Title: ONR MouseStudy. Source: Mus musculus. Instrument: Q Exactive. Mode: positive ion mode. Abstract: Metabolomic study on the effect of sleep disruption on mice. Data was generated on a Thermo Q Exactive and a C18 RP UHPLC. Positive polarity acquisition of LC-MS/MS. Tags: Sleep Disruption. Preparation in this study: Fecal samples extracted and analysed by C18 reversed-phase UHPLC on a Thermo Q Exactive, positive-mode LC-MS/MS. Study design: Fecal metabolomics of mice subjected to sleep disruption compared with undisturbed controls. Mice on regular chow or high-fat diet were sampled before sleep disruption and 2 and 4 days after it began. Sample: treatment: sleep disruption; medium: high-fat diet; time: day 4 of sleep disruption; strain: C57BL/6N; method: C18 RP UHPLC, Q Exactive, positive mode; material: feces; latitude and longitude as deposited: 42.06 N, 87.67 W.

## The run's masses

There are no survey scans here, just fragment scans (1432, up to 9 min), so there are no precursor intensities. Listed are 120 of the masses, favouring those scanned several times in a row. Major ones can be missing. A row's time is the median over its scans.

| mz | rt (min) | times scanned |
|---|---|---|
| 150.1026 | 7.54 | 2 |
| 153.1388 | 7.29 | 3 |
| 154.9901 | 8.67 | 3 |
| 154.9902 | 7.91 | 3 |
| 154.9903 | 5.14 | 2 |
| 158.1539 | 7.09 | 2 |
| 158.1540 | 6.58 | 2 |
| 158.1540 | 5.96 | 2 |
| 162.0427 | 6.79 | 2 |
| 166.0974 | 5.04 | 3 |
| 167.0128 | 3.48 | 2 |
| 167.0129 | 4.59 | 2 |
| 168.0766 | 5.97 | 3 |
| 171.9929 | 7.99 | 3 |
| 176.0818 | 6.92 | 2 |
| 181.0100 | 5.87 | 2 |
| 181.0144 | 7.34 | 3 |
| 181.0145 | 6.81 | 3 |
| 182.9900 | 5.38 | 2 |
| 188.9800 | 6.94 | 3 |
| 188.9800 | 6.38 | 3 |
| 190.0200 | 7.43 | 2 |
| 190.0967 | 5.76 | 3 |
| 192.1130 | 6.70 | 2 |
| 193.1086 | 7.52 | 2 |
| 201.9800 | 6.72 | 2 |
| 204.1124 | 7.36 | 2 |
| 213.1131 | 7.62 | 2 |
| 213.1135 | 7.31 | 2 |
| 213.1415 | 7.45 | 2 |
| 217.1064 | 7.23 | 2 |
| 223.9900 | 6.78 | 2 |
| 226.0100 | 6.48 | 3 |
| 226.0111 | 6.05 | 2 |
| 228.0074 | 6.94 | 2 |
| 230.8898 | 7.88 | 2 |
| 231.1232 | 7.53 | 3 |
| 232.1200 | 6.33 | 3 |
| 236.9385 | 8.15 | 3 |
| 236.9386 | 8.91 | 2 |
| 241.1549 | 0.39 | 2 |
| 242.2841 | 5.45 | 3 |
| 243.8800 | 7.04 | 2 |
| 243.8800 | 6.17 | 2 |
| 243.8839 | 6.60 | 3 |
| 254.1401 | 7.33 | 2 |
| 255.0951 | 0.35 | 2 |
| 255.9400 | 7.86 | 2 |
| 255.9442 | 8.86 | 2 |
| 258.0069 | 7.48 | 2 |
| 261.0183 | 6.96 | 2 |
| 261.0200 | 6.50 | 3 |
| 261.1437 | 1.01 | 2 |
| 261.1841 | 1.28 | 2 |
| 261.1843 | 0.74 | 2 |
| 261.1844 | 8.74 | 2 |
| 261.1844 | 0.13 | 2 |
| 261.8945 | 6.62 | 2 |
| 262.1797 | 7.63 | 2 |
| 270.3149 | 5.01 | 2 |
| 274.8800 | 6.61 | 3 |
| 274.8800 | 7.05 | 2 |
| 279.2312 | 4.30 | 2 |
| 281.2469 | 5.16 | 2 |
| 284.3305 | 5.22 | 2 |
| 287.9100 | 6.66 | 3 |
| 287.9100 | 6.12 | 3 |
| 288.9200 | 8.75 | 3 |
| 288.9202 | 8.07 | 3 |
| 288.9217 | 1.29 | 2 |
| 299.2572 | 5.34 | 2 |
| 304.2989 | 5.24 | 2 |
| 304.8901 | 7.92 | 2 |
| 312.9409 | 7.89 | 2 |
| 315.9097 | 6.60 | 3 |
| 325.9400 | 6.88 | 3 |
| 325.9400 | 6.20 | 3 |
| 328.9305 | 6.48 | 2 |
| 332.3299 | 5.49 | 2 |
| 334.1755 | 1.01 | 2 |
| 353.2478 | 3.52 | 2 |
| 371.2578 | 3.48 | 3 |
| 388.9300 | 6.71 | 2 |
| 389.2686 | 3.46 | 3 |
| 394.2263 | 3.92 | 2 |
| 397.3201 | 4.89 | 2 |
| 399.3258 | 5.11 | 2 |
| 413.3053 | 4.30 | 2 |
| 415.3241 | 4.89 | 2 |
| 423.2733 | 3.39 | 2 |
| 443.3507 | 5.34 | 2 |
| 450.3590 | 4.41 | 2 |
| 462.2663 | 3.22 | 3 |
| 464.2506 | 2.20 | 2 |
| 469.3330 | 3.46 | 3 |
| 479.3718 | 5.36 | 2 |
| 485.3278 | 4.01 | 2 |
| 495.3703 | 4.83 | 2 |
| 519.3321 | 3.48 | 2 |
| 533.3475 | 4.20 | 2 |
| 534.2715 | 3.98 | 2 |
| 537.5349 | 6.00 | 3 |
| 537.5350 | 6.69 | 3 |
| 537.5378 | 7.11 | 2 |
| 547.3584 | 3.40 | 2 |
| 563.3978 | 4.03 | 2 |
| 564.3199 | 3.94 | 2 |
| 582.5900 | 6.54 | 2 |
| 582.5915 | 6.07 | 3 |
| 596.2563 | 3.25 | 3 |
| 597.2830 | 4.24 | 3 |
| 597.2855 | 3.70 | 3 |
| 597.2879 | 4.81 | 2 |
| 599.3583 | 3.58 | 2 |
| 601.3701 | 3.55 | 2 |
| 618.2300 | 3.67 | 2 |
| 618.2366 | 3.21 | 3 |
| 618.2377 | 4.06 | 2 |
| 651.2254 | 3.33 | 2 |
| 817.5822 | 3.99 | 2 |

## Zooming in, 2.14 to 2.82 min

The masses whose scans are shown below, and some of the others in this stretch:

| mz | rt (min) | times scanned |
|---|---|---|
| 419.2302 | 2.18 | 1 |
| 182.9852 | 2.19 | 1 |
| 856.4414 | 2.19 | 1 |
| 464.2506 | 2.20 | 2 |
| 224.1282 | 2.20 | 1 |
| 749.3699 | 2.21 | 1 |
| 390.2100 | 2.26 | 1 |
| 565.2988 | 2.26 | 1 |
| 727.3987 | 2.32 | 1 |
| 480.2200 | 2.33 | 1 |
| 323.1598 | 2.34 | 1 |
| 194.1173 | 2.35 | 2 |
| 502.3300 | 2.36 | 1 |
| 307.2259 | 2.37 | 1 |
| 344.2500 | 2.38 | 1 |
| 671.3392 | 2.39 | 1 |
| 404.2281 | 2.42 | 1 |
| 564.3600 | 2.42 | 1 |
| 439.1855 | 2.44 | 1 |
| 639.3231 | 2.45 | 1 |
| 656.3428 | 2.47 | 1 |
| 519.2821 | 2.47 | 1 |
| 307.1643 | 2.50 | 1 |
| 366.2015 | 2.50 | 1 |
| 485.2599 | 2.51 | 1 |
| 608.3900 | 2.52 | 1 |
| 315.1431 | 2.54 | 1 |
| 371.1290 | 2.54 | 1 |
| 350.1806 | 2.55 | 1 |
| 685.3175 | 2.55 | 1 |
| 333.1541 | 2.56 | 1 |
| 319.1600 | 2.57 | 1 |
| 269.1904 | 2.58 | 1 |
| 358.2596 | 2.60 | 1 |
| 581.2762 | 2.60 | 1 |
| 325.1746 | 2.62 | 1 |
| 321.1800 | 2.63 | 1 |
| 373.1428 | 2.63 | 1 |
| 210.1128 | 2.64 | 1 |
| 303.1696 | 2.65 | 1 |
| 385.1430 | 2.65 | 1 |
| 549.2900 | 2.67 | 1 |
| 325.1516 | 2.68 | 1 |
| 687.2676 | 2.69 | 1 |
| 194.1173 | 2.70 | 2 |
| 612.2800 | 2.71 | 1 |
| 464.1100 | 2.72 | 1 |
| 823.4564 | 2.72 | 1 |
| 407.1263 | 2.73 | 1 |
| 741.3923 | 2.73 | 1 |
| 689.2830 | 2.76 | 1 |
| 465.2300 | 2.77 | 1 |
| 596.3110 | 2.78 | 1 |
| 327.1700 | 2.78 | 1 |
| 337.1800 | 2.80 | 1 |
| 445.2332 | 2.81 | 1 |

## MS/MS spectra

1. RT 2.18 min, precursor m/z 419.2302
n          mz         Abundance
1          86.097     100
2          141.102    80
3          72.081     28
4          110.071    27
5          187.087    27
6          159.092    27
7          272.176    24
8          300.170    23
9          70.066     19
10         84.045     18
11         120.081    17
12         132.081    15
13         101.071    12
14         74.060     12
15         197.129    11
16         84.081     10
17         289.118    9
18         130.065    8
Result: Tentative composition C21H31N4O5+. Estimated probability 0.68.
Annotated peaks: 300.170 C17H22N3O2+; 289.118 C15H17N2O4+; 272.176 C16H22N3O+; 197.129 C10H17N2O2+; 187.087 C11H11N2O+; 159.092 C10H11N2+; 141.102 C7H13N2O+; 132.081 C9H10N+; 130.065 C9H8N+; 120.081 C8H10N+; 110.071 C5H8N3+; 101.071 C4H9N2O+; 86.097 C5H12N+; 84.081 C5H10N+; 84.045 C4H6NO+; 74.060 C3H8NO+; 72.081 C4H10N+; 70.066 C4H8N+

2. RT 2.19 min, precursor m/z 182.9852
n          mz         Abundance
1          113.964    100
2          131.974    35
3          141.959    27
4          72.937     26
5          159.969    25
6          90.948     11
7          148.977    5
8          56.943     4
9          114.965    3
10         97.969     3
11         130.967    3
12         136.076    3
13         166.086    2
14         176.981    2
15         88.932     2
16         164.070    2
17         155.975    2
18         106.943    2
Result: Reads as inorganic or metal-containing ion. Estimated probability 0.80.

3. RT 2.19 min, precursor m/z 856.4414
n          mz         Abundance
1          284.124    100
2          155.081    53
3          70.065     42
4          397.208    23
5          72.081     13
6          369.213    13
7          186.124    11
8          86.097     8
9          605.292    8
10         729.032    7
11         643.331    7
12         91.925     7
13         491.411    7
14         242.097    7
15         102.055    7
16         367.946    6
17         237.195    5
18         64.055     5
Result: Likely formula C37H61N9O14 ([M+H]+, ion C37H62N9O14+). Estimated probability 0.93.
Annotated peaks: 186.124 C8H16N3O2+; 155.081 C7H11N2O2+; 102.055 C4H8NO2+; 86.097 C5H12N+; 72.081 C4H10N+; 70.065 C4H8N+

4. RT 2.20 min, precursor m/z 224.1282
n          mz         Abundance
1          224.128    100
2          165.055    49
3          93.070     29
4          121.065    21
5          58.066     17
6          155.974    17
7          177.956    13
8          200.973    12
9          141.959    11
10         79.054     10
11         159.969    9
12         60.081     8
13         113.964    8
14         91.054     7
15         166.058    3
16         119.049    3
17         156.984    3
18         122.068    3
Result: Ion formula C12H18NO3+; adduct and structure open. Estimated probability 1.00.
Annotated peaks: 224.128 C12H18NO3+ (precursor); 165.055 C9H9O3+ loss of C3H9N; 121.065 C8H9O+; 119.049 C8H7O+; 93.070 C7H9+; 91.054 C7H7+; 79.054 C6H7+; 60.081 C3H10N+; 58.066 C3H8N+

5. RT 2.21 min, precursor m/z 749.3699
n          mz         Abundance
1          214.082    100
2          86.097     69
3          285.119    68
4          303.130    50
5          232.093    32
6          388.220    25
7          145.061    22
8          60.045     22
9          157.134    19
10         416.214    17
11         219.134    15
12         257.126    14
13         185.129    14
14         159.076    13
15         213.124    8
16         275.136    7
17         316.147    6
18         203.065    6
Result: Tentative composition C30H53N8O14+. Estimated probability 0.61.
Annotated peaks: 316.147 C8H22N5O8+; 213.124 C10H17N2O3+; 185.129 C9H17N2O2+; 159.076 C6H11N2O3+; 157.134 C8H17N2O+; 145.061 C5H9N2O3+; 86.097 C5H12N+; 60.045 C2H6NO+

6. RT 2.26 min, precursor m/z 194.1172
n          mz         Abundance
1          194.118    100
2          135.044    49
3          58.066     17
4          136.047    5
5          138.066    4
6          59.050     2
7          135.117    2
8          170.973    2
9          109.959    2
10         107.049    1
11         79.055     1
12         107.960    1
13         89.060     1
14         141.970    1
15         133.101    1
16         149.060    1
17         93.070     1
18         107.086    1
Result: Likely formula C11H16NO2 ([M]+, ion C11H16NO2+). Estimated probability 0.85.
Chance of each structure for C11H16NO2 [M]+: 0.55 (4-carboxyphenyl)methyl-trimethylazanium, C[N+](C)(C)Cc1ccc(C(=O)O)cc1; 0.06 (3-carboxyphenyl)methyl-trimethylazanium, C[N+](C)(C)Cc1cccc(C(=O)O)c1; 0.39 something else
Annotated peaks: 194.118 C11H16NO2+ (precursor); 135.117 C10H15+ loss of CHNO2; 135.044 C8H7O2+ loss of C3H9N; 59.050 C3H7O+; 58.066 C3H8N+

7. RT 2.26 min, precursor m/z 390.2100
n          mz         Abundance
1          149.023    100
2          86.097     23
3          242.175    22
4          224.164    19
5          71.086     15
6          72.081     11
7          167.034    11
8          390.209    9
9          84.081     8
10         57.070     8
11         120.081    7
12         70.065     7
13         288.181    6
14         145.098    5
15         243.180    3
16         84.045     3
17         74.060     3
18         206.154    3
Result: Low-mass fragments fit 120.081 C8H10N+, 86.097 C5H12N+, 84.081 C5H10N+, 72.081 C4H10N+, 71.086 C5H11+, 70.065 C4H8N+, 57.070 C4H9+. Candidate ion formulas, none certain: C16H33NNaO8+ 0.09.

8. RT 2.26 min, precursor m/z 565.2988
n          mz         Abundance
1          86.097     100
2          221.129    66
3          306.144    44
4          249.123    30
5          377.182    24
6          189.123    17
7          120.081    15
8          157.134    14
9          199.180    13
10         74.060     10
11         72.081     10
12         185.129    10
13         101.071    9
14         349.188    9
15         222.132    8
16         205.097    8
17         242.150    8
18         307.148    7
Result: Likely formula C26H40N6O8 ([M+H]+, ion C26H41N6O8+). Estimated probability 0.94.
Annotated peaks: 377.182 C18H25N4O5+; 306.144 C15H20N3O4+; 249.123 C13H17N2O3+; 242.150 C11H20N3O3+; 221.129 C12H17N2O2+; 205.097 C11H13N2O2+; 199.180 C11H23N2O+; 189.123 C8H17N2O3+; 185.129 C9H17N2O2+; 157.134 C8H17N2O+; 120.081 C8H10N+; 101.071 C4H9N2O+; 86.097 C5H12N+; 74.060 C3H8NO+; 72.081 C4H10N+

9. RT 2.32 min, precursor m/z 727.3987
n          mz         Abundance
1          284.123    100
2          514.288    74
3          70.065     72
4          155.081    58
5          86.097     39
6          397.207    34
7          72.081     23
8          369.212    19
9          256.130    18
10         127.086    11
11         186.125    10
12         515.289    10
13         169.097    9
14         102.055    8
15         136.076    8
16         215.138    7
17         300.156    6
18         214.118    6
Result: Tentative composition C32H55N8O11+. Estimated probability 0.64.
Annotated peaks: 514.288 C23H40N5O8+; 284.123 C12H18N3O5+; 215.138 C10H19N2O3+; 214.118 C9H16N3O3+; 186.125 C8H16N3O2+; 169.097 C8H13N2O2+; 155.081 C7H11N2O2+; 136.076 C8H10NO+; 127.086 C6H11N2O+; 102.055 C4H8NO2+; 86.097 C5H12N+; 72.081 C4H10N+; 70.065 C4H8N+

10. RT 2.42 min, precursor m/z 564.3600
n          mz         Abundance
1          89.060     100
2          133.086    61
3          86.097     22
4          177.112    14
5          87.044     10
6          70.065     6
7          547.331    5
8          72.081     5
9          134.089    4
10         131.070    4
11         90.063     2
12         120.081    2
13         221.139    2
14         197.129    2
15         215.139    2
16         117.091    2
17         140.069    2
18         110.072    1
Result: Ion formula C24H54NO13+; adduct and structure open. Estimated probability 1.00.
Annotated peaks: 547.331 C24H51O13+ loss of NH3; 177.112 C8H17O4+; 133.086 C6H13O3+; 131.070 C6H11O3+; 89.060 C4H9O2+; 87.044 C4H7O2+

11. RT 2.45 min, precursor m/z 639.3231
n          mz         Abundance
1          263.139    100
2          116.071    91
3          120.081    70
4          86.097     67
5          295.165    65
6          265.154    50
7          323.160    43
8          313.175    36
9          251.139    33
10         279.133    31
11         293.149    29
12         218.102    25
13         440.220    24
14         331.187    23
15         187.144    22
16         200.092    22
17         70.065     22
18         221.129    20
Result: Likely formula C30H46N4O11 ([M+H]+, ion C30H47N4O11+). Estimated probability 0.93. Class: Carboxylic acids and derivatives.
Chance of each structure for C30H46N4O11 [M+H]+: 0.22 CCC(C)C(NC(=O)C(NCC(=O)C(O)C(O)C(O)CO)C(C)O)C(=O)NC(Cc1ccccc1)C(=O)N1CCCC1C(=O)O (in silico); 0.78 something else
Annotated peaks: 440.220 C26H32O6+•; 331.187 C15H27N2O6+; 323.160 C16H23N2O5+; 313.175 C15H25N2O5+; 295.165 C15H23N2O4+; 293.149 C15H21N2O4+; 279.133 C14H19N2O4+; 265.154 C14H21N2O3+; 263.139 C14H19N2O3+; 251.139 C13H19N2O3+; 221.129 C12H17N2O2+; 218.102 C9H16NO5+; 200.092 C9H14NO4+; 187.144 C9H19N2O2+; 120.081 C8H10N+; 116.071 C5H10NO2+; 86.097 C5H12N+; 70.065 C4H8N+

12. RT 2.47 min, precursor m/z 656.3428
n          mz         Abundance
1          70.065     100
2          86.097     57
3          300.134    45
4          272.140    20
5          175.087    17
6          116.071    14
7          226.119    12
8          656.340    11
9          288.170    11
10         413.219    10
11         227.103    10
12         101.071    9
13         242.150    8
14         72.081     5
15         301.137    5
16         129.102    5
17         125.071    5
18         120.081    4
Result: Likely formula C32H45N7O8 ([M+H]+, ion C32H46N7O8+). Estimated probability 0.93.
Chance of each structure for C32H45N7O8 [M+H]+: 0.11 CC(C)CC(NC(=O)C(Cc1c[nH]c2ccc(O)cc12)NC(=O)C1CCCN1)C(=O)NC(CCC(N)=O)C(=O)N1CCCC1C(=O)O (in silico); 0.03 CCC(C)C(NC(=O)C(Cc1c[nH]c2ccc(O)cc12)NC(=O)C1CCCN1)C(=O)NC(CCC(N)=O)C(=O)N1CCCC1C(=O)O (in silico); 0.86 something else
Annotated peaks: 656.340 C32H46N7O8+ (precursor); 300.134 C16H18N3O3+; 288.170 C16H22N3O2+; 272.140 C15H18N3O2+; 242.150 C11H20N3O3+; 226.119 C10H16N3O3+; 175.087 C10H11N2O+; 129.102 C6H13N2O+; 125.071 C6H9N2O+; 120.081 C8H10N+; 116.071 C5H10NO2+; 101.071 C4H9N2O+; 86.097 C5H12N+; 72.081 C4H10N+; 70.065 C4H8N+

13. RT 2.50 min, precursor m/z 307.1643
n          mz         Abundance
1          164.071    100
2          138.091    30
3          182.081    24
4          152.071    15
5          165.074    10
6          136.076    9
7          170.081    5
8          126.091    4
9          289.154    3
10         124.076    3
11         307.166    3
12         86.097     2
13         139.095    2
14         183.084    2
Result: Ion formula C16H23N2O4+; adduct and structure open. Estimated probability 0.99.
Annotated peaks: 307.166 C16H23N2O4+ (precursor); 182.081 C9H12NO3+; 170.081 C8H12NO3+; 164.071 C9H10NO2+; 152.071 C8H10NO2+; 138.091 C8H12NO+; 136.076 C8H10NO+

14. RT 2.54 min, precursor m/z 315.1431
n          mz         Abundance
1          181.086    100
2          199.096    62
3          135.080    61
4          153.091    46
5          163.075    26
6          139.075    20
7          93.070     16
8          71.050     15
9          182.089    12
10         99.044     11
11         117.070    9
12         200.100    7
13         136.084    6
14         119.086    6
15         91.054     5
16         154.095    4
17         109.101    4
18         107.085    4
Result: Ion formula C15H23O7+; adduct and structure open. Another ion of the same compound would help confirm this. Estimated probability 0.93.
Annotated peaks: 199.096 C10H15O4+; 181.086 C10H13O3+; 163.075 C10H11O2+; 153.091 C9H13O2+; 139.075 C8H11O2+; 135.080 C9H11O+; 119.086 C9H11+; 117.070 C9H9+; 109.101 C8H13+; 107.085 C8H11+; 99.044 C5H7O2+; 93.070 C7H9+; 91.054 C7H7+; 71.050 C4H7O+

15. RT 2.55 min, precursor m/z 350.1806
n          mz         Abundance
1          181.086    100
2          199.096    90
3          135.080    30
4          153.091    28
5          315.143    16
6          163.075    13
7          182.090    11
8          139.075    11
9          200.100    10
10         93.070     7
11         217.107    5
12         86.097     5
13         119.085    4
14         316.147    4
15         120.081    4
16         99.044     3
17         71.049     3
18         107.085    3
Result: Likely formula C15H24O8 ([M+NH4]+, ion C15H28NO8+). Estimated probability 0.99.
Annotated peaks: 315.143 C15H23O7+ loss of H2O + NH3; 217.107 C10H17O5+; 199.096 C10H15O4+; 181.086 C10H13O3+; 163.075 C10H11O2+; 153.091 C9H13O2+; 139.075 C8H11O2+; 135.080 C9H11O+; 119.085 C9H11+; 93.070 C7H9+

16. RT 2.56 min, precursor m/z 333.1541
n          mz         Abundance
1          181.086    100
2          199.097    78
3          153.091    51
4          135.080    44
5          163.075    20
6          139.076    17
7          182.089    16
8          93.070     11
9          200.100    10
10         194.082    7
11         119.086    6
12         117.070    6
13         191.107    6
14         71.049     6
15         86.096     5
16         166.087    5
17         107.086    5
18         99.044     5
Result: Appears at about the same time as scan 15, and together they fit one molecule, C15H24O8, as [M+NH4]+ there and [M+H]+ here. So this ion is probably C15H25O8+.
Annotated peaks: 199.097 C10H15O4+; 191.107 C12H15O2+; 181.086 C10H13O3+; 163.075 C10H11O2+; 153.091 C9H13O2+; 139.076 C8H11O2+; 135.080 C9H11O+; 119.086 C9H11+; 117.070 C9H9+; 107.086 C8H11+; 99.044 C5H7O2+; 93.070 C7H9+; 71.049 C4H7O+

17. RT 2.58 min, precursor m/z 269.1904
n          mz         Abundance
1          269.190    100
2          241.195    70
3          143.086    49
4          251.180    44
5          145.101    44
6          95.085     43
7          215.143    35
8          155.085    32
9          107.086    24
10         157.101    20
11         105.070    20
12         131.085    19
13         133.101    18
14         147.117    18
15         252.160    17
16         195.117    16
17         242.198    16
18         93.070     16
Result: Ion formula C19H25O+; adduct and structure open. Estimated probability 0.93.
Annotated peaks: 269.190 C19H25O+ (precursor); 251.180 C19H23+ loss of H2O; 241.195 C18H25+ loss of CO; 215.143 C15H19O+ loss of C4H6; 195.117 C15H15+ loss of C4H10O; 157.101 C12H13+; 155.085 C12H11+; 147.117 C11H15+; 145.101 C11H13+; 143.086 C11H11+; 133.101 C10H13+; 131.085 C10H11+; 107.086 C8H11+; 105.070 C8H9+; 95.085 C7H11+; 93.070 C7H9+

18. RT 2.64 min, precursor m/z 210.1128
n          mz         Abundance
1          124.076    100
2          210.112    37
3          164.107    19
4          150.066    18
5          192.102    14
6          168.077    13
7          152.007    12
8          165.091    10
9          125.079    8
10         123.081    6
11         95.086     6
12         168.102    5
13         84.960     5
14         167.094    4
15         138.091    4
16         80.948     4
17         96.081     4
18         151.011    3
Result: Ion formula C11H16NO3+; adduct and structure open. Estimated probability 0.99.
Annotated peaks: 210.112 C11H16NO3+ (precursor); 192.102 C11H14NO2+ loss of H2O; 168.102 C9H14NO2+ loss of C2H2O; 165.091 C10H13O2+ loss of CH3NO; 164.107 C10H14NO+ loss of CH2O2; 138.091 C8H12NO+ loss of C3H4O2; 124.076 C7H10NO+ loss of C4H6O2; 123.081 C8H11O+ loss of C3H5NO2; 95.086 C7H11+

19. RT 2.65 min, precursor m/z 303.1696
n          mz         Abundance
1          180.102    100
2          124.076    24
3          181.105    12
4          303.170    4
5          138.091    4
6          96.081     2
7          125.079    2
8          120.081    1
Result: Tentative composition C17H23N2O3+. Estimated probability 0.53.
Annotated peaks: 303.170 C17H23N2O3+ (precursor); 180.102 C10H14NO2+; 124.076 C7H10NO+

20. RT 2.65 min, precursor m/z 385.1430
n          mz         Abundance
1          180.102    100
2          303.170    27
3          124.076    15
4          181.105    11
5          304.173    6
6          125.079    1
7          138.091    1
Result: Candidate ion formulas, none certain: C17H25N2O6S+ 0.24.

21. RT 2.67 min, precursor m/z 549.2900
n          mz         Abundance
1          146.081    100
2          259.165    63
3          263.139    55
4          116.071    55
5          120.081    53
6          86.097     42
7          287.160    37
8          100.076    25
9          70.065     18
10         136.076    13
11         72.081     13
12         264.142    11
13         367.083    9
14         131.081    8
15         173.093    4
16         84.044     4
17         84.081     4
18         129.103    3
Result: Likely formula C27H40N4O8 ([M+H]+, ion C27H41N4O8+). Estimated probability 0.72.
Annotated peaks: 287.160 C13H23N2O5+; 263.139 C14H19N2O3+; 259.165 C12H23N2O4+; 146.081 C6H12NO3+; 136.076 C8H10NO+; 131.081 C5H11N2O2+; 120.081 C8H10N+; 116.071 C5H10NO2+; 100.076 C5H10NO+; 86.097 C5H12N+; 72.081 C4H10N+; 70.065 C4H8N+

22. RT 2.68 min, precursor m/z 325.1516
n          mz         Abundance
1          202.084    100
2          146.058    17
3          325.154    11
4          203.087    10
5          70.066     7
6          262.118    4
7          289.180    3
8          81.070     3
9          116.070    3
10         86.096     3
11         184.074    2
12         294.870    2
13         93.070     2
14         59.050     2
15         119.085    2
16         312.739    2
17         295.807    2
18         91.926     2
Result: Tentative composition C17H22N2NaO3+. A better scan would help confirm this. Estimated probability 0.73.
Annotated peaks: 325.154 C17H22N2NaO3+ (precursor); 202.084 C10H13NNaO2+; 146.058 C7H9NNaO+; 70.066 C4H8N+

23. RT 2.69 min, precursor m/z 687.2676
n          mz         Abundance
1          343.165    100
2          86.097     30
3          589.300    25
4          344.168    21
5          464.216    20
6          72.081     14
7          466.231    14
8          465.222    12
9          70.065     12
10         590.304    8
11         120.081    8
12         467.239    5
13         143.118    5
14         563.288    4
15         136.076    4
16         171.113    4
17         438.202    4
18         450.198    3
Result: Low-mass fragments fit 120.081 C8H10N+, 86.097 C5H12N+, 72.081 C4H10N+, 70.065 C4H8N+.

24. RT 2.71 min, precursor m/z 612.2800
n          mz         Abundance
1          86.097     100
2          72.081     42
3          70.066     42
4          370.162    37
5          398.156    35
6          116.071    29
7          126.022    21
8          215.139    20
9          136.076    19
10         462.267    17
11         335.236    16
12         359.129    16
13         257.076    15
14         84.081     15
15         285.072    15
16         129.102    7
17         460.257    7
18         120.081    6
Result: Low-mass fragments fit 120.081 C8H10N+, 116.071 C5H10NO2+, 86.097 C5H12N+, 84.081 C5H10N+, 72.081 C4H10N+, 70.066 C4H8N+.

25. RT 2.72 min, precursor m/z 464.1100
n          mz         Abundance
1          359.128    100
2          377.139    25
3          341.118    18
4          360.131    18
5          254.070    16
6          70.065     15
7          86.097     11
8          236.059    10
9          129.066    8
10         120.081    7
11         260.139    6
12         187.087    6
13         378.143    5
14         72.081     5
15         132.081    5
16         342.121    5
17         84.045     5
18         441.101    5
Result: Low-mass fragments fit 132.081 C9H10N+, 120.081 C8H10N+, 86.097 C5H12N+, 72.081 C4H10N+, 70.065 C4H8N+.

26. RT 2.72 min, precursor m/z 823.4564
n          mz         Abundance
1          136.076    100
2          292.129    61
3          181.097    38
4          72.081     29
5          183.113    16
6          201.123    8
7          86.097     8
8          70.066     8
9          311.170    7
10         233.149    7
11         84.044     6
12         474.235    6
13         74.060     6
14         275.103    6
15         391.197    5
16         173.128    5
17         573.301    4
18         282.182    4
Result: Low-mass fragments fit 86.097 C5H12N+, 84.044 C4H6NO+, 74.060 C3H8NO+, 72.081 C4H10N+, 70.066 C4H8N+.

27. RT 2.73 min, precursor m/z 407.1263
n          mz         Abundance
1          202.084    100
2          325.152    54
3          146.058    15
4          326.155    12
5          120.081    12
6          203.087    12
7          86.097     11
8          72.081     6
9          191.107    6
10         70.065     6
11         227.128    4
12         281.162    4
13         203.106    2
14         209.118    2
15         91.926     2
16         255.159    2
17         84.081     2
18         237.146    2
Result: Low-mass fragments fit 120.081 C8H10N+, 86.097 C5H12N+, 72.081 C4H10N+, 70.065 C4H8N+.

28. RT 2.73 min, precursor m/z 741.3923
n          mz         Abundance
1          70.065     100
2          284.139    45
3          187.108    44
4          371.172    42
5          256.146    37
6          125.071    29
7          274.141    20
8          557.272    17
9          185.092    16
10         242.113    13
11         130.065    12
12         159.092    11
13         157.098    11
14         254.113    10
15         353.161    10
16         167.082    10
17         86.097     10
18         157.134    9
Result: Likely formula C36H52N8O9 ([M+H]+, ion C36H53N8O9+). Estimated probability 0.98. Class: Polypeptides.
Annotated peaks: 284.139 C16H18N3O2+; 187.108 C8H15N2O3+; 185.092 C8H13N2O3+; 167.082 C8H11N2O2+; 159.092 C10H11N2+; 157.134 C8H17N2O+; 157.098 C7H13N2O2+; 130.065 C9H8N+; 125.071 C6H9N2O+; 86.097 C5H12N+; 70.065 C4H8N+

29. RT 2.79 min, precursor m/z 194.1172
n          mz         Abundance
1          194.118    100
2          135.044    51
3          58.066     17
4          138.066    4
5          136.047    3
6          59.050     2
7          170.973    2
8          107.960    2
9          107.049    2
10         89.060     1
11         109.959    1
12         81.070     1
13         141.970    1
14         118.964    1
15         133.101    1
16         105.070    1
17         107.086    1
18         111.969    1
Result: Likely formula C11H16NO2 ([M]+, ion C11H16NO2+). Estimated probability 0.86.
Chance of each structure for C11H16NO2 [M]+: 0.56 (4-carboxyphenyl)methyl-trimethylazanium, C[N+](C)(C)Cc1ccc(C(=O)O)cc1; 0.06 (3-carboxyphenyl)methyl-trimethylazanium, C[N+](C)(C)Cc1cccc(C(=O)O)c1; 0.38 something else
Annotated peaks: 194.118 C11H16NO2+ (precursor); 135.044 C8H7O2+ loss of C3H9N; 59.050 C3H7O+; 58.066 C3H8N+

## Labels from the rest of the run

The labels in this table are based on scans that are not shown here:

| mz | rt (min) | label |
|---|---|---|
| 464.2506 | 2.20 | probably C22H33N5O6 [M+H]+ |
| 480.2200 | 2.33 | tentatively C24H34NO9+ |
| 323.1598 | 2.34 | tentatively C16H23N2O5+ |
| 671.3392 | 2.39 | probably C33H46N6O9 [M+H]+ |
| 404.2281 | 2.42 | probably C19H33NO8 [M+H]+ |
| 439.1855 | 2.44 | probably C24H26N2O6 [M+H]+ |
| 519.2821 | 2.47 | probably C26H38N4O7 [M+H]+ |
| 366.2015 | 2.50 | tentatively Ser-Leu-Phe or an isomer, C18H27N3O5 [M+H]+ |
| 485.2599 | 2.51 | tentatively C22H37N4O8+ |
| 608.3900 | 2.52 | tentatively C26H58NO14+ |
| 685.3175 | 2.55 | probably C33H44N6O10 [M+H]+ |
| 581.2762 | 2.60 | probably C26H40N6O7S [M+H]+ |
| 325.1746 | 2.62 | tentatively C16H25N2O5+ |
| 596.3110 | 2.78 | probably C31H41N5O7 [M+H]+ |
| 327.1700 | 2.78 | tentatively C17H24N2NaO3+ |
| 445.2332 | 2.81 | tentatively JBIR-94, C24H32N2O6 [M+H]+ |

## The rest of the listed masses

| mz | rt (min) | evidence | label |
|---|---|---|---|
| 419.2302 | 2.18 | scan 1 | tentatively C21H31N4O5+ |
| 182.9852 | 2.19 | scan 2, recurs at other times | probably an inorganic or metal-containing ion (perhaps background, or a peak's tail) |
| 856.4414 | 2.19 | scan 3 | probably C37H61N9O14 [M+H]+ |
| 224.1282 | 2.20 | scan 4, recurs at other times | C12H18NO3+ (perhaps background, or a peak's tail) |
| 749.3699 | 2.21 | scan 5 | tentatively C30H53N8O14+ |
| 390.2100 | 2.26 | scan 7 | unassigned |
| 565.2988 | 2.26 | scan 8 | probably C26H40N6O8 [M+H]+ |
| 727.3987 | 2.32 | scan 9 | tentatively C32H55N8O11+ |
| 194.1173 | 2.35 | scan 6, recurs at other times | probably C11H16NO2 [M]+ (perhaps background, or a peak's tail) |
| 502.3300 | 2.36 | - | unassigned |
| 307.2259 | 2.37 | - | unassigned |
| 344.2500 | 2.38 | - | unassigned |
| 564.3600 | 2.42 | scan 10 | C24H54NO13+ |
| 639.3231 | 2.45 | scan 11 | probably C30H46N4O11 [M+H]+ |
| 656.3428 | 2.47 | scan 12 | probably C32H45N7O8 [M+H]+ |
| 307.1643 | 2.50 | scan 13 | C16H23N2O4+ |
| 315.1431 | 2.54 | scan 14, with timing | probably [M+H-H2O]+ of the molecule that gives 333.1541 (C15H24O8) |
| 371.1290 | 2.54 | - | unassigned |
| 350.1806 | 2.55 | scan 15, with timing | probably [M+NH4]+ of the molecule that gives 333.1541 (C15H24O8) |
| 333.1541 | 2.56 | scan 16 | probably C15H24O8 [M+H]+ |
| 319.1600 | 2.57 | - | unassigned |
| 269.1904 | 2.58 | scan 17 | C19H25O+ |
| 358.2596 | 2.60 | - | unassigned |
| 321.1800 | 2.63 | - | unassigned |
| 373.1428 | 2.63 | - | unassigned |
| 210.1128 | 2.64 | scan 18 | C11H16NO3+ |
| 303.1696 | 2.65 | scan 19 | tentatively C17H23N2O3+ |
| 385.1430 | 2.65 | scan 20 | unassigned |
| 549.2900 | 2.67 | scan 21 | probably C27H40N4O8 [M+H]+ |
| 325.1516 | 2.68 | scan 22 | tentatively C17H22N2NaO3+ |
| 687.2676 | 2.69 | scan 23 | unassigned |
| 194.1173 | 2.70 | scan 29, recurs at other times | probably C11H16NO2 [M]+ (perhaps background, or a peak's tail) |
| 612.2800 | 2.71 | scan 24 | unassigned |
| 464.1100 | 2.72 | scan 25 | unassigned |
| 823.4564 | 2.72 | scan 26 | unassigned |
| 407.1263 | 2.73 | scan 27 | unassigned |
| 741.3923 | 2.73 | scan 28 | probably C36H52N8O9 [M+H]+ |
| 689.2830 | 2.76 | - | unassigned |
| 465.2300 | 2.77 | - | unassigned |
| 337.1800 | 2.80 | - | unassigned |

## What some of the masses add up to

- At 2.56 min, 3 masses probably come from one molecule, C15H24O8: 333.1541 [M+H]+, 350.1806 [M+NH4]+ and 315.1431 [M+H-H2O]+.